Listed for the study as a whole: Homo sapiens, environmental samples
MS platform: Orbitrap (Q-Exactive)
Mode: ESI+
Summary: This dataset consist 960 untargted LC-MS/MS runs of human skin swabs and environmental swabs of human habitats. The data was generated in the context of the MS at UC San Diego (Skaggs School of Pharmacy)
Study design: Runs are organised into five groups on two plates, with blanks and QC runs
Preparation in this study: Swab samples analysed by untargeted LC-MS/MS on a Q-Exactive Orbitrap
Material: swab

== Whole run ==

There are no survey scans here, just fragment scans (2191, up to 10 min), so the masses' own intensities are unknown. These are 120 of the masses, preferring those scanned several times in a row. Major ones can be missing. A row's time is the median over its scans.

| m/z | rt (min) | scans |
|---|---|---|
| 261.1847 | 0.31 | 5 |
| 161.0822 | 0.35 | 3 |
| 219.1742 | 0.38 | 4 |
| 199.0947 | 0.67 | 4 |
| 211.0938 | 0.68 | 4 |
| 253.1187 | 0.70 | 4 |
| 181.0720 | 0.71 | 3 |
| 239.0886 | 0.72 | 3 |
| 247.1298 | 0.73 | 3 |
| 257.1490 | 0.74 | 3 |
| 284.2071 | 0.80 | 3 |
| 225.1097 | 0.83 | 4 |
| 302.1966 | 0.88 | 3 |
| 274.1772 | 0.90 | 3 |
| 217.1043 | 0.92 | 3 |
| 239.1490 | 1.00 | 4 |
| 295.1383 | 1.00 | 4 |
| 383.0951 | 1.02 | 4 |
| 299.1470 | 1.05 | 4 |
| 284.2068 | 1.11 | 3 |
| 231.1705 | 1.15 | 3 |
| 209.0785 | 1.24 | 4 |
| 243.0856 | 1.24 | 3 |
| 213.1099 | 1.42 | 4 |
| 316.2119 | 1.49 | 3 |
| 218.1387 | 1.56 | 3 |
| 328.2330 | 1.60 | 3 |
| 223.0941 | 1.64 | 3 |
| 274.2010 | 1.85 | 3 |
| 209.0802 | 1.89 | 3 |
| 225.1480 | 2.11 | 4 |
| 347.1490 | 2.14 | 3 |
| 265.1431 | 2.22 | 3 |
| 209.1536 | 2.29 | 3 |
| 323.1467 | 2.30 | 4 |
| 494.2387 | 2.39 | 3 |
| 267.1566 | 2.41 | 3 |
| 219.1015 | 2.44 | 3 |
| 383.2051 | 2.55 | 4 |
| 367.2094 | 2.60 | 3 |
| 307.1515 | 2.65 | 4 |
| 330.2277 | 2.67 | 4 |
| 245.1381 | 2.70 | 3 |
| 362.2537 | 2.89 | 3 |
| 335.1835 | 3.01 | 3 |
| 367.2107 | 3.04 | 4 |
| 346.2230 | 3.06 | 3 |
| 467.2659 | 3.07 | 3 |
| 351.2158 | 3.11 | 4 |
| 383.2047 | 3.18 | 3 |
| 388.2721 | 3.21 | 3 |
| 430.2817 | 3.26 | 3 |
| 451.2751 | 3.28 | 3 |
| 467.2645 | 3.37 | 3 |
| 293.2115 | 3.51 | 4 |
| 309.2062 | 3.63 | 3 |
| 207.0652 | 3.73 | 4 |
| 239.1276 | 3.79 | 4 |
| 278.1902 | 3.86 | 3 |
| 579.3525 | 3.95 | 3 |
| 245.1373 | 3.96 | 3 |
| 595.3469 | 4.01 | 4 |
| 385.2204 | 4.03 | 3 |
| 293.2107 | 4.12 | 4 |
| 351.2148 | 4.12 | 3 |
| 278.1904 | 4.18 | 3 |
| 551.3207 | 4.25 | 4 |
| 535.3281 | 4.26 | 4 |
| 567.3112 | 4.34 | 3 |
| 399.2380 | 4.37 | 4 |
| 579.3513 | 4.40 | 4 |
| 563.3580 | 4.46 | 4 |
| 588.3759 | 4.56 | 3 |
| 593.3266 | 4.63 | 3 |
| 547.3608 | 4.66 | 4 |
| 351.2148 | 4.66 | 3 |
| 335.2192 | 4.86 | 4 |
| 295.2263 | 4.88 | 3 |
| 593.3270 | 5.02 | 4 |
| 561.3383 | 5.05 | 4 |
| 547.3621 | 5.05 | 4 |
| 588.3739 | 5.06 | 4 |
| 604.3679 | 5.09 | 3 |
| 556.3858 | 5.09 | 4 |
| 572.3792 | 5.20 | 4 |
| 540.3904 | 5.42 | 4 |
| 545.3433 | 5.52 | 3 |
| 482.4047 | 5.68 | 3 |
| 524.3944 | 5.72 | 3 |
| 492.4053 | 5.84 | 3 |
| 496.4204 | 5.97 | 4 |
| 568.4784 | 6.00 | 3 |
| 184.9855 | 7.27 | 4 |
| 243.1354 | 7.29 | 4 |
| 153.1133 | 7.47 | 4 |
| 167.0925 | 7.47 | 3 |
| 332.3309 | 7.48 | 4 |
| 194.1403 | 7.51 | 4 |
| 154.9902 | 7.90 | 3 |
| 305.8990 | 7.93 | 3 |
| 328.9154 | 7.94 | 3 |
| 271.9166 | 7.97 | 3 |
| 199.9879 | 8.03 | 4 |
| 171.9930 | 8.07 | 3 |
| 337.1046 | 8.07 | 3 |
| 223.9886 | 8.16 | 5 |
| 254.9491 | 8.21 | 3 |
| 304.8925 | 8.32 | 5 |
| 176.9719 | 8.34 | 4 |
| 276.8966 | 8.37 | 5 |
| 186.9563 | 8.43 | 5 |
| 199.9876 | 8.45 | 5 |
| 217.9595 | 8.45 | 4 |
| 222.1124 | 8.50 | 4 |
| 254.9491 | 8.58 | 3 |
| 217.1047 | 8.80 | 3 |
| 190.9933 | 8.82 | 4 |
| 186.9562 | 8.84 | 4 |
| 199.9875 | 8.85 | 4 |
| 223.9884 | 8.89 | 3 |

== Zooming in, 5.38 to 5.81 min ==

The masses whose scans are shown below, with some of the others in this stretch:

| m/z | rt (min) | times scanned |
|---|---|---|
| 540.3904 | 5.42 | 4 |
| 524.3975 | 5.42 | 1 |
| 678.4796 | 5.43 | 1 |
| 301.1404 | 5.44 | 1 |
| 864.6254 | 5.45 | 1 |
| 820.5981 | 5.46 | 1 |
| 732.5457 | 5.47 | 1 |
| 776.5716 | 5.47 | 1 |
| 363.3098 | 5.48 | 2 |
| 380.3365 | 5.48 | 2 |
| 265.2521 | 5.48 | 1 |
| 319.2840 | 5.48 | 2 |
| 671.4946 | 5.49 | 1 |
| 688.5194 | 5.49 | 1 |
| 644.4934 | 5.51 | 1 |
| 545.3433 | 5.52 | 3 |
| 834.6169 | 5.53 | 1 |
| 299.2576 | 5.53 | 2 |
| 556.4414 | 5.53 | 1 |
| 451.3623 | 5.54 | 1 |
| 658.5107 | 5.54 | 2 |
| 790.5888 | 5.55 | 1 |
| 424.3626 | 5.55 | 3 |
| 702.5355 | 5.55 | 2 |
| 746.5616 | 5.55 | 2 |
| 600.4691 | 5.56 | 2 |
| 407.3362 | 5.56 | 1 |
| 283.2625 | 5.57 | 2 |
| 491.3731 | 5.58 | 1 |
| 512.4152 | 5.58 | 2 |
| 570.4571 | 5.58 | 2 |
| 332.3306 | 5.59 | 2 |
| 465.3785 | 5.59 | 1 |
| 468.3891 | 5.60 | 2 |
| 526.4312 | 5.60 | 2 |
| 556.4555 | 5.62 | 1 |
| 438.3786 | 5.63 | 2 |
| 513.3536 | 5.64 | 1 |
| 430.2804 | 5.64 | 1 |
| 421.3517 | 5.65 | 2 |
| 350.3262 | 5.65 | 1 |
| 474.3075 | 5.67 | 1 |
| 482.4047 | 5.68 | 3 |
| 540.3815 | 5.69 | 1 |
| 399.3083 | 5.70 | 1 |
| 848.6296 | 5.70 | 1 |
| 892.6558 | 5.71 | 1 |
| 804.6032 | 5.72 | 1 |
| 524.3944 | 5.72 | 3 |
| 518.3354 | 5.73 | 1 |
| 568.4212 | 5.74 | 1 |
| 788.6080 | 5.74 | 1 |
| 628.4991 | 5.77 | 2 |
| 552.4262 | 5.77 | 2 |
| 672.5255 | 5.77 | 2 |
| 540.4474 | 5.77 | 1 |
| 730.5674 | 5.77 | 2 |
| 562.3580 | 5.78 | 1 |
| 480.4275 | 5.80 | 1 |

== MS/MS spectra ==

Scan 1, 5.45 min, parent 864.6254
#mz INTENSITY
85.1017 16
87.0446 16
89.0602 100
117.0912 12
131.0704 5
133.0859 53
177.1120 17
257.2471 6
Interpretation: Ion C42H90NO16+, likely [M+NH4]+ of C42H86O16; structure open. Estimated probability 0.92.

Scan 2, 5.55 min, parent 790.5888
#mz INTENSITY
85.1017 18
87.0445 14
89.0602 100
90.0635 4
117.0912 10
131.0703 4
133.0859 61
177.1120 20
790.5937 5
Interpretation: Ion C39H84NO14+, likely [M+NH4]+ of C39H80O14; structure open. Estimated probability 0.84.
Possible structures for C39H80O14 [M+NH4]+ (probability): CCCCCCCCCCCCCOCCOCCOCCOCCOCCOCCOCCOCCOCCOCCOCCOCCOCCO (45%); CC(C)CCCCCCCCCCOCCOCCOCCOCCOCCOCCOCCOCCOCCOCCOCCOCCOCCO (5%); not listed (50%)

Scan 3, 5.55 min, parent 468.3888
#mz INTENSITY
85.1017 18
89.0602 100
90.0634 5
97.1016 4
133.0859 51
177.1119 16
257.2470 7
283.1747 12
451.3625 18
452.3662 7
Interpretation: Mass differences fit NH3 to 451.3625. Ion C24H54NO7+, likely [M+NH4]+ of C24H50O7; structure open. Estimated probability 0.81. Class: Organooxygen compounds.
Possible structures for C24H50O7 [M+NH4]+ (probability): Hexaethylene glycol monododecyl ether, CCCCCCCCCCCCOCCOCCOCCOCCOCCOCCO (38%); CCCCCCCCCCC(C)OCCOCCOCCOCCOCCOCCO (in silico) (5%); not listed (57%)

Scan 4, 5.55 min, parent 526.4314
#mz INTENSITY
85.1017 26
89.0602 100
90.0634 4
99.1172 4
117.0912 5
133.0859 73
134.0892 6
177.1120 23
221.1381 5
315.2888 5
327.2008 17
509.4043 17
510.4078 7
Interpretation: Ion C27H60NO8+, likely [M+NH4]+ of C27H56O8; structure open. Estimated probability 0.95. Class: Organooxygen compounds.
Possible structures for C27H56O8 [M+NH4]+ (probability): CCCCCCCCCCCCCOCCOCCOCCOCCOCCOCCOCCO (19%); CCCCCCCCCCCC(C)OCCOCCOCCOCCOCCOCCOCCO (in silico) (10%); not listed (71%)

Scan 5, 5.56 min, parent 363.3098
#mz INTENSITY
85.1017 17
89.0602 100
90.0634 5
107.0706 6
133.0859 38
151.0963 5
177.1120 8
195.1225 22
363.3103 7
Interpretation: The ion is C20H43O5+. Estimated probability 1.00. Class: Organooxygen compounds.

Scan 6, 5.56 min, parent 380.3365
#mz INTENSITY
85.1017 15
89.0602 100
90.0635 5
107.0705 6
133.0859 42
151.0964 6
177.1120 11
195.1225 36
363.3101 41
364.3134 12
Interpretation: Mass differences fit NH3 to 363.3101. Likely 3,6,9,12-Tetraoxatetracosan-1-ol, CCCCCCCCCCCCOCCOCCOCCOCCO or a close isomer (C20H42O5, [M+NH4]+). Estimated probability 0.82.

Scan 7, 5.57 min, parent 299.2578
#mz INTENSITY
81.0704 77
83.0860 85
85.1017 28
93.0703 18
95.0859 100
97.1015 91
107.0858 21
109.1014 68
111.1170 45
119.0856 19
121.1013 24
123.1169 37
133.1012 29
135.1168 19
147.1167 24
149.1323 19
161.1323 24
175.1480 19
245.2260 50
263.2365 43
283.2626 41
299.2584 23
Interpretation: The ion is C18H35O3+. Estimated probability 1.00.

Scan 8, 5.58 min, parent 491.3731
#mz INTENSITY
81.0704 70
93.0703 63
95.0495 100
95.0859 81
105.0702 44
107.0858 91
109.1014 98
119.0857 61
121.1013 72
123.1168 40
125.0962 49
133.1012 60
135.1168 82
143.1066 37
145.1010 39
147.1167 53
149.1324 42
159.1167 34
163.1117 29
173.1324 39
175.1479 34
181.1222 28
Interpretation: Ion C30H51O5+, likely [M+H]+ of C30H50O5; structure open. Estimated probability 0.72.

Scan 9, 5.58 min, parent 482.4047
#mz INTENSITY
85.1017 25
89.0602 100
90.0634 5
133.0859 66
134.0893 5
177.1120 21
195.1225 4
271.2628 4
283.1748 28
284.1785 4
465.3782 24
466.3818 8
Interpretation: Ion C25H56NO7+, likely [M+NH4]+ of C25H52O7; structure open. Estimated probability 0.99.

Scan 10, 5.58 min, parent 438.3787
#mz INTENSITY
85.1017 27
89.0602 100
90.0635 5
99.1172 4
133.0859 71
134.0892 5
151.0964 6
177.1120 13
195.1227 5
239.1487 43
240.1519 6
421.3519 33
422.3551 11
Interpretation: Ion C23H52NO6+, likely [M+NH4]+ of C23H48O6; structure open. Estimated probability 0.99. Class: Organooxygen compounds.

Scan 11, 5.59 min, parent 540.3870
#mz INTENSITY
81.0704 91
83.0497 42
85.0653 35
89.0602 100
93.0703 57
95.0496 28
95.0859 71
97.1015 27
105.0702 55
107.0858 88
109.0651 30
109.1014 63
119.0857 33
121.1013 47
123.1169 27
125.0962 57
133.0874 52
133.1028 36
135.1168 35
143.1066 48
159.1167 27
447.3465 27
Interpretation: Tentative composition C30H54NO7+. This spectrum alone may not be enough to confirm it. Estimated probability 0.61.

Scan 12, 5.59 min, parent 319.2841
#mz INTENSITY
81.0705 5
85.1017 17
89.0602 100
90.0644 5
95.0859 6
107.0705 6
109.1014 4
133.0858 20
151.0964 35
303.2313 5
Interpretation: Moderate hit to Triethylene Glycol Monododecyl Ether, CCCCCCCCCCCCOCCOCCOCCO; C18H38O4 as [M+H]+. The formula is firmer than the structure. The spectrum does not place double bonds or branches.

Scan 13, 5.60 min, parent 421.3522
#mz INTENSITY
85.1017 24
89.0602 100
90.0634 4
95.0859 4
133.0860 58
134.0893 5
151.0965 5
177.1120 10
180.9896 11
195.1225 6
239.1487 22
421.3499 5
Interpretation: Comes out with scan 10, and together they fit one molecule, C23H48O6, as [M+NH4]+ there and [M+H]+ here. So this ion is probably C23H49O6+.

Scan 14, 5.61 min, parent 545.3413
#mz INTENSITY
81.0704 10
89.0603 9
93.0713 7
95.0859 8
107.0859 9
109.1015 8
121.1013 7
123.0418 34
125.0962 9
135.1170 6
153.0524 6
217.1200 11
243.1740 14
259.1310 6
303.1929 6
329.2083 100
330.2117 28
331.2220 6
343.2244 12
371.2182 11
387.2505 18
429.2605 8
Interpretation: Low-mass fragments fit 109.1015 C8H13+, 107.0859 C8H11+, 95.0859 C7H11+, 89.0603 C4H9O2+, 81.0704 C6H9+. No confident formula. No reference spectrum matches.

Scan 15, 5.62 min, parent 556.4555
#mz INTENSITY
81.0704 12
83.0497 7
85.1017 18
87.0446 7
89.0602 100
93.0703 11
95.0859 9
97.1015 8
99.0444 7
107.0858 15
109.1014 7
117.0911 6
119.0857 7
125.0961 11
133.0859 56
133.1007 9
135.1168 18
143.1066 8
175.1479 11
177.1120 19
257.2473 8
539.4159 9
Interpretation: Tentative composition C32H62NO6+. This spectrum alone may not be enough to confirm it. Estimated probability 0.53.

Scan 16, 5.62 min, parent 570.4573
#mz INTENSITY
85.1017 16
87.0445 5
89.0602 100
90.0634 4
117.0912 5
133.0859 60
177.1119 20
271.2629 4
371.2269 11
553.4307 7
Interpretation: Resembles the [M+NH4]+ spectrum of Polidocanol (CCCCCCCCCCCCOCCOCCOCCOCCOCCOCCOCCOCCOCCO, m/z 600.4681); the precursor differs by -CH2O. Ion C29H64NO9+, neutral C29H60O9. The formula is firmer than the structure.

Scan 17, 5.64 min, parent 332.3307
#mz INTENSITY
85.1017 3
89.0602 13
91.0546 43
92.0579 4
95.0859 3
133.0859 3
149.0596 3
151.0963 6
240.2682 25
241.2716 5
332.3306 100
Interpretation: Benzyl-dimethyl-tetradecylammonium, CCCCCCCCCCCCCC[N+](C)(C)Cc1ccccc1 or a close isomer (C23H42N, [M]+). Estimated probability 0.92. Class: Benzene and substituted derivatives.

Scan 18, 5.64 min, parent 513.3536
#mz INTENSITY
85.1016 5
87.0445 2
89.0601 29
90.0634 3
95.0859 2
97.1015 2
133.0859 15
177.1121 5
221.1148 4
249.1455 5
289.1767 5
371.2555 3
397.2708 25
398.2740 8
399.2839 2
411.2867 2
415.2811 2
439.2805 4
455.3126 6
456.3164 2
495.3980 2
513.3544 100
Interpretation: Comes out with scan 8, and together they fit one molecule, C30H50O5, as [M+H]+ there and [M+Na]+ here. The ion is then C30H50NaO5+.

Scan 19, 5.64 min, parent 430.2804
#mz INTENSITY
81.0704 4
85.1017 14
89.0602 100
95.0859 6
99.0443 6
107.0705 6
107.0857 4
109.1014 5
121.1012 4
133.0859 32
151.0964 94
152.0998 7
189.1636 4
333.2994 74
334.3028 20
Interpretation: Low-mass fragments fit 133.0859 C6H13O3+, 107.0705 C4H11O3+, 99.0443 C5H7O2+, 89.0602 C4H9O2+, 85.1017 C6H13+. No confident formula. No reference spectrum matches.

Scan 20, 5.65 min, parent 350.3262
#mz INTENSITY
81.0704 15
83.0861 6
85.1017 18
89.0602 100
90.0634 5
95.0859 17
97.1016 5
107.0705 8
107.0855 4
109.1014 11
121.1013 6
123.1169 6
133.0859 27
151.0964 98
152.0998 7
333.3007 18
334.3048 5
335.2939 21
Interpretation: Mass differences fit NH3 to 333.3007. Tentatively 2-[2-(2-tridecoxyethoxy)ethoxy]ethanol, CCCCCCCCCCCCCOCCOCCOCCO or a related isomer (C19H40O4, [M+NH4]+). Estimated probability 0.55. Class: Organooxygen compounds.

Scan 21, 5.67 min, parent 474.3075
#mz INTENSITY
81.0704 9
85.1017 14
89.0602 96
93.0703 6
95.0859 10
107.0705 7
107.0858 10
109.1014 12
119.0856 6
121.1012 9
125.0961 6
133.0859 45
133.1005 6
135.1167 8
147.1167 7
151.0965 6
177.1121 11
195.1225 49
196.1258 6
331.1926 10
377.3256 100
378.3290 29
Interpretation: Tentatively CCCCCCCCCCCCCOCCOCCOCCOCCOS(=O)(=O)O or a related isomer (C21H44O8S, [M+NH4]+). Estimated probability 0.59. Class: Organic sulfuric acids and derivatives.

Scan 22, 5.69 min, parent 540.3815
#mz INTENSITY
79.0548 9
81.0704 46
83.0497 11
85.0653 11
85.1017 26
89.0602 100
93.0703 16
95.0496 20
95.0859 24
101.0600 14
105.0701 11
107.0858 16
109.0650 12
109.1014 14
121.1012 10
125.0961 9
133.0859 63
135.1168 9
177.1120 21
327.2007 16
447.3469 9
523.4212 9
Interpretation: Low-mass fragments fit 133.0859 C6H13O3+, 95.0859 C7H11+, 89.0602 C4H9O2+, 85.1017 C6H13+, 81.0704 C6H9+. No confident formula. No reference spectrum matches.

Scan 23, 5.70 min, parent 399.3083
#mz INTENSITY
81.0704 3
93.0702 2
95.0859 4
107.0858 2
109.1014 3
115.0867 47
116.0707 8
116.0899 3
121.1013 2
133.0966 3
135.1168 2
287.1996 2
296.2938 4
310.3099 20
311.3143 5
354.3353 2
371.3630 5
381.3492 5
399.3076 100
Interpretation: Tentative composition C21H44NaO5+. A better scan would help confirm this.

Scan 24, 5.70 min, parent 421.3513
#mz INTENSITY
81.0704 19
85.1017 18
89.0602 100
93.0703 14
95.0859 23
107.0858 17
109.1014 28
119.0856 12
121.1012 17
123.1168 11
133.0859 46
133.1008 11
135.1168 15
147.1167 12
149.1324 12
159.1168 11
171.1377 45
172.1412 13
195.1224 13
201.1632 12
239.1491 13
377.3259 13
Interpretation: Appears at about the same time as scan 10, and the two masses fit one molecule, C23H48O6, as [M+NH4]+ there and [M+H]+ here. So this ion is probably C23H49O6+.
Possible structures for C23H48O6 [M+H]+ (probability): 2-[2-[2-[2-(2-tridecoxyethoxy)ethoxy]ethoxy]ethoxy]ethanol, CCCCCCCCCCCCCOCCOCCOCCOCCOCCO (17%); not listed (83%)

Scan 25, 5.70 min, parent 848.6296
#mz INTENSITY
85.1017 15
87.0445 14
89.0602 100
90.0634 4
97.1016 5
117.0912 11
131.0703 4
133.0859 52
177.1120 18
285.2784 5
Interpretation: Ion C42H90NO15+, likely [M+NH4]+ of C42H86O15; structure open. Estimated probability 0.78. Class: Organooxygen compounds.
Possible structures for C42H86O15 [M+NH4]+ (probability): CCCCCCCCCCCCCCOCCOCCOCCOCCOCCOCCOCCOCCOCCOCCOCCOCCOCCOCCO (47%); not listed (53%)

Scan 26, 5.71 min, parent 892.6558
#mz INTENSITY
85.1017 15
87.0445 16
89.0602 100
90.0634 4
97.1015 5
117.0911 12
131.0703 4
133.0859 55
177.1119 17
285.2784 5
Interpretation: Tentatively CCCCCCCCCCCCCCOCCOCCOCCOCCOCCOCCOCCOCCOCCOCCOCCOCCOCCOCCOCCO or a related isomer (C44H90O16, [M+NH4]+). Estimated probability 0.52.
Possible structures for C44H90O16 [M+NH4]+ (probability): CCCCCCCCCCCCCCOCCOCCOCCOCCOCCOCCOCCOCCOCCOCCOCCOCCOCCOCCOCCO (33%); not listed (67%)

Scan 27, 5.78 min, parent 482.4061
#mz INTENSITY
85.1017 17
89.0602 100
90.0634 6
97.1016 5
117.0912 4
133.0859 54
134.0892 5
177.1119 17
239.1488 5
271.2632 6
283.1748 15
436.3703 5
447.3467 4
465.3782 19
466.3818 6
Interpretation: Ion C25H56NO7+, likely [M+NH4]+ of C25H52O7; structure open. Estimated probability 0.99. Class: Organooxygen compounds.

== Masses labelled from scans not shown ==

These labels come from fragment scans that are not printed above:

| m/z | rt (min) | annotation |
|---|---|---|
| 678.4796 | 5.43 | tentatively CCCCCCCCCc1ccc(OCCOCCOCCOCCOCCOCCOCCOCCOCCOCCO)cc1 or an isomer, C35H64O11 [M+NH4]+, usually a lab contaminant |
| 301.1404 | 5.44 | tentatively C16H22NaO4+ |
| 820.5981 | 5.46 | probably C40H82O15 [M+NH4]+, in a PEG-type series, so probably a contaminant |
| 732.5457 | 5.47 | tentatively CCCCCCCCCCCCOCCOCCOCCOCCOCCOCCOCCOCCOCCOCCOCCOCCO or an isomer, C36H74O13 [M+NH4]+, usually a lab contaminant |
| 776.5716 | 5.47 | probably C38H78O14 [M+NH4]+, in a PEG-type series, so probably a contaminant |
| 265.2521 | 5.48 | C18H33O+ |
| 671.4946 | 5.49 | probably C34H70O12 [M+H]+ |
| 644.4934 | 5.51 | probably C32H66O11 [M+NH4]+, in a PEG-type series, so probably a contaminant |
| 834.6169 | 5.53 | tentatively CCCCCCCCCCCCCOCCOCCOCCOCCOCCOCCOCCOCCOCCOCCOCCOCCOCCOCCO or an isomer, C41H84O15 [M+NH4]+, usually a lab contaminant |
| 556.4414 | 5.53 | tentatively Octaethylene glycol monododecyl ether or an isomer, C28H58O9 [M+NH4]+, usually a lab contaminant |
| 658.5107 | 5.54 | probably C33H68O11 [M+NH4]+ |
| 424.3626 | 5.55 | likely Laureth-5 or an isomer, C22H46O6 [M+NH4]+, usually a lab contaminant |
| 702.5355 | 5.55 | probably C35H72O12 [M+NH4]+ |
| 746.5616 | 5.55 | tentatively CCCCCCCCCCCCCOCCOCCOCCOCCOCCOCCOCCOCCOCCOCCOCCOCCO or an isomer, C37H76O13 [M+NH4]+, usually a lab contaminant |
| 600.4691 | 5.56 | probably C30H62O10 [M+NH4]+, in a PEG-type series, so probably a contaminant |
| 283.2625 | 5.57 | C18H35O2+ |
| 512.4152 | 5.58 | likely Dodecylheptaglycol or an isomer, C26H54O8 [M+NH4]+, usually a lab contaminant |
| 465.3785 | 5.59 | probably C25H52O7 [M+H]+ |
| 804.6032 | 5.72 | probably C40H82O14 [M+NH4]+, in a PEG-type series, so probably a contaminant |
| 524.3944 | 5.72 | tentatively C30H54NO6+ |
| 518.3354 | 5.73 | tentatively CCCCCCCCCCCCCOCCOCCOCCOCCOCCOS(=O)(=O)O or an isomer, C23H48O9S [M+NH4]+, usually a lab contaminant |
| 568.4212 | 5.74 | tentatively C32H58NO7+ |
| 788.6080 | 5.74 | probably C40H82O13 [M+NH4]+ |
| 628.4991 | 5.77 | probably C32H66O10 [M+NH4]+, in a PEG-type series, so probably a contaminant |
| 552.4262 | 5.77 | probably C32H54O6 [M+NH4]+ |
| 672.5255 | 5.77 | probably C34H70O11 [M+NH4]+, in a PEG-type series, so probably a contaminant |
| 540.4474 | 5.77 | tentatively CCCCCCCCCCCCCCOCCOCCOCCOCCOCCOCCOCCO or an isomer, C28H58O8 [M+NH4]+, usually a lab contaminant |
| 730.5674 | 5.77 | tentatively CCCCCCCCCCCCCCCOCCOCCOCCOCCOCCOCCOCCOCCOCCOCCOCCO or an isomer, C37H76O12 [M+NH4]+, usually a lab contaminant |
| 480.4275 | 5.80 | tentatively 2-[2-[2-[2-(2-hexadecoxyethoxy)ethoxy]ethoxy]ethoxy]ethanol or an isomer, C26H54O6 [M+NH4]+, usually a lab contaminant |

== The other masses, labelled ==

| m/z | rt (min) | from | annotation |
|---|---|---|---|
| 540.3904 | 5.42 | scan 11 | tentatively C30H54NO7+ |
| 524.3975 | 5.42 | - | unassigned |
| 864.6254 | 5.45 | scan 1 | probably C42H86O16 [M+NH4]+, in a PEG-type series, so probably a contaminant |
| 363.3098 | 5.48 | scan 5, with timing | probably [M+H]+ of the molecule that gives 380.3365 (likely 3,6,9,12-Tetraoxatetracosan-1-ol or an isomer), usually a lab contaminant |
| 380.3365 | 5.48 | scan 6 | likely 3,6,9,12-Tetraoxatetracosan-1-ol or an isomer, C20H42O5 [M+NH4]+, usually a lab contaminant |
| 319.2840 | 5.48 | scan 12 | tentatively Triethylene Glycol Monododecyl Ether or an isomer, C18H38O4 [M+H]+, usually a lab contaminant |
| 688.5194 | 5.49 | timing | probably [M+NH4]+ of the molecule that gives 671.4946 (C34H70O12) |
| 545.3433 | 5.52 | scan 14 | unassigned |
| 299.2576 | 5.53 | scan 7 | C18H35O3+ |
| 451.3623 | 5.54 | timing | probably [M+H]+ of the molecule that gives 468.3891 (C24H50O7), in a PEG-type series, so probably a contaminant |
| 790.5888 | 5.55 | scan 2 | probably C39H80O14 [M+NH4]+ |
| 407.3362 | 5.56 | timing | probably [M+H]+ of the molecule that gives 424.3626 (likely Laureth-5 or an isomer), usually a lab contaminant |
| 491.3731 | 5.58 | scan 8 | probably C30H50O5 [M+H]+ |
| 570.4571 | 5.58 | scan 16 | probably C29H60O9 [M+NH4]+, in a PEG-type series, so probably a contaminant |
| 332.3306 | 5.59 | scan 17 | Benzyl-dimethyl-tetradecylammonium or an isomer, C23H42N [M]+, usually a lab contaminant |
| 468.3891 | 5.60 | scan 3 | probably C24H50O7 [M+NH4]+, in a PEG-type series, so probably a contaminant |
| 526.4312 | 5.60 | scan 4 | probably C27H56O8 [M+NH4]+, in a PEG-type series, so probably a contaminant |
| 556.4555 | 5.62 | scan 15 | tentatively C32H62NO6+ |
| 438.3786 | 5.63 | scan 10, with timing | probably [M+NH4]+ of the molecule that gives 421.3517 (C23H48O6) |
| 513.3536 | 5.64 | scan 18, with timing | probably [M+Na]+ of the molecule that gives 491.3731 (C30H50O5) |
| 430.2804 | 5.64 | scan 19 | unassigned |
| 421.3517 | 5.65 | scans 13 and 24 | probably C23H48O6 [M+H]+ |
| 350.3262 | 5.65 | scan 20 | tentatively 2-[2-(2-tridecoxyethoxy)ethoxy]ethanol or an isomer, C19H40O4 [M+NH4]+, usually a lab contaminant |
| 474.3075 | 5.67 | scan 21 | tentatively CCCCCCCCCCCCCOCCOCCOCCOCCOS(=O)(=O)O or an isomer, C21H44O8S [M+NH4]+, usually a lab contaminant |
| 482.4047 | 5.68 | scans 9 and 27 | probably C25H52O7 [M+NH4]+, in a PEG-type series, so probably a contaminant |
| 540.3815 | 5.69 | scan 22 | unassigned |
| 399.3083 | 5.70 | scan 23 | tentatively C21H44NaO5+ |
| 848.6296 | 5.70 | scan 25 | probably C42H86O15 [M+NH4]+, in a PEG-type series, so probably a contaminant |
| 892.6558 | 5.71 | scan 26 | tentatively CCCCCCCCCCCCCCOCCOCCOCCOCCOCCOCCOCCOCCOCCOCCOCCOCCOCCOCCOCCO or an isomer, C44H90O16 [M+NH4]+, usually a lab contaminant |
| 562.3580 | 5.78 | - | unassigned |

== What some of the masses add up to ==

- At 5.48 min, 2 masses probably come from one molecule, likely 3,6,9,12-Tetraoxatetracosan-1-ol or an isomer (C20H42O5), usually a lab contaminant: 380.3365 [M+NH4]+ and 363.3098 [M+H]+.
- At 5.49 min, 2 masses probably come from one molecule, C34H70O12: 671.4946 [M+H]+ and 688.5194 [M+NH4]+.
- At 5.55 min, 2 masses probably come from one molecule, likely Laureth-5 or an isomer (C22H46O6), usually a lab contaminant: 424.3626 [M+NH4]+ and 407.3362 [M+H]+.
- At 5.58 min, 2 masses probably come from one molecule, C30H50O5: 491.3731 [M+H]+ and 513.3536 [M+Na]+.
- At 5.60 min, 2 masses probably come from one molecule, C24H50O7, in a PEG-type series, so probably a contaminant: 468.3891 [M+NH4]+ and 451.3623 [M+H]+.
- At 5.65 min, 2 masses probably come from one molecule, C23H48O6: 421.3517 [M+H]+ and 438.3786 [M+NH4]+.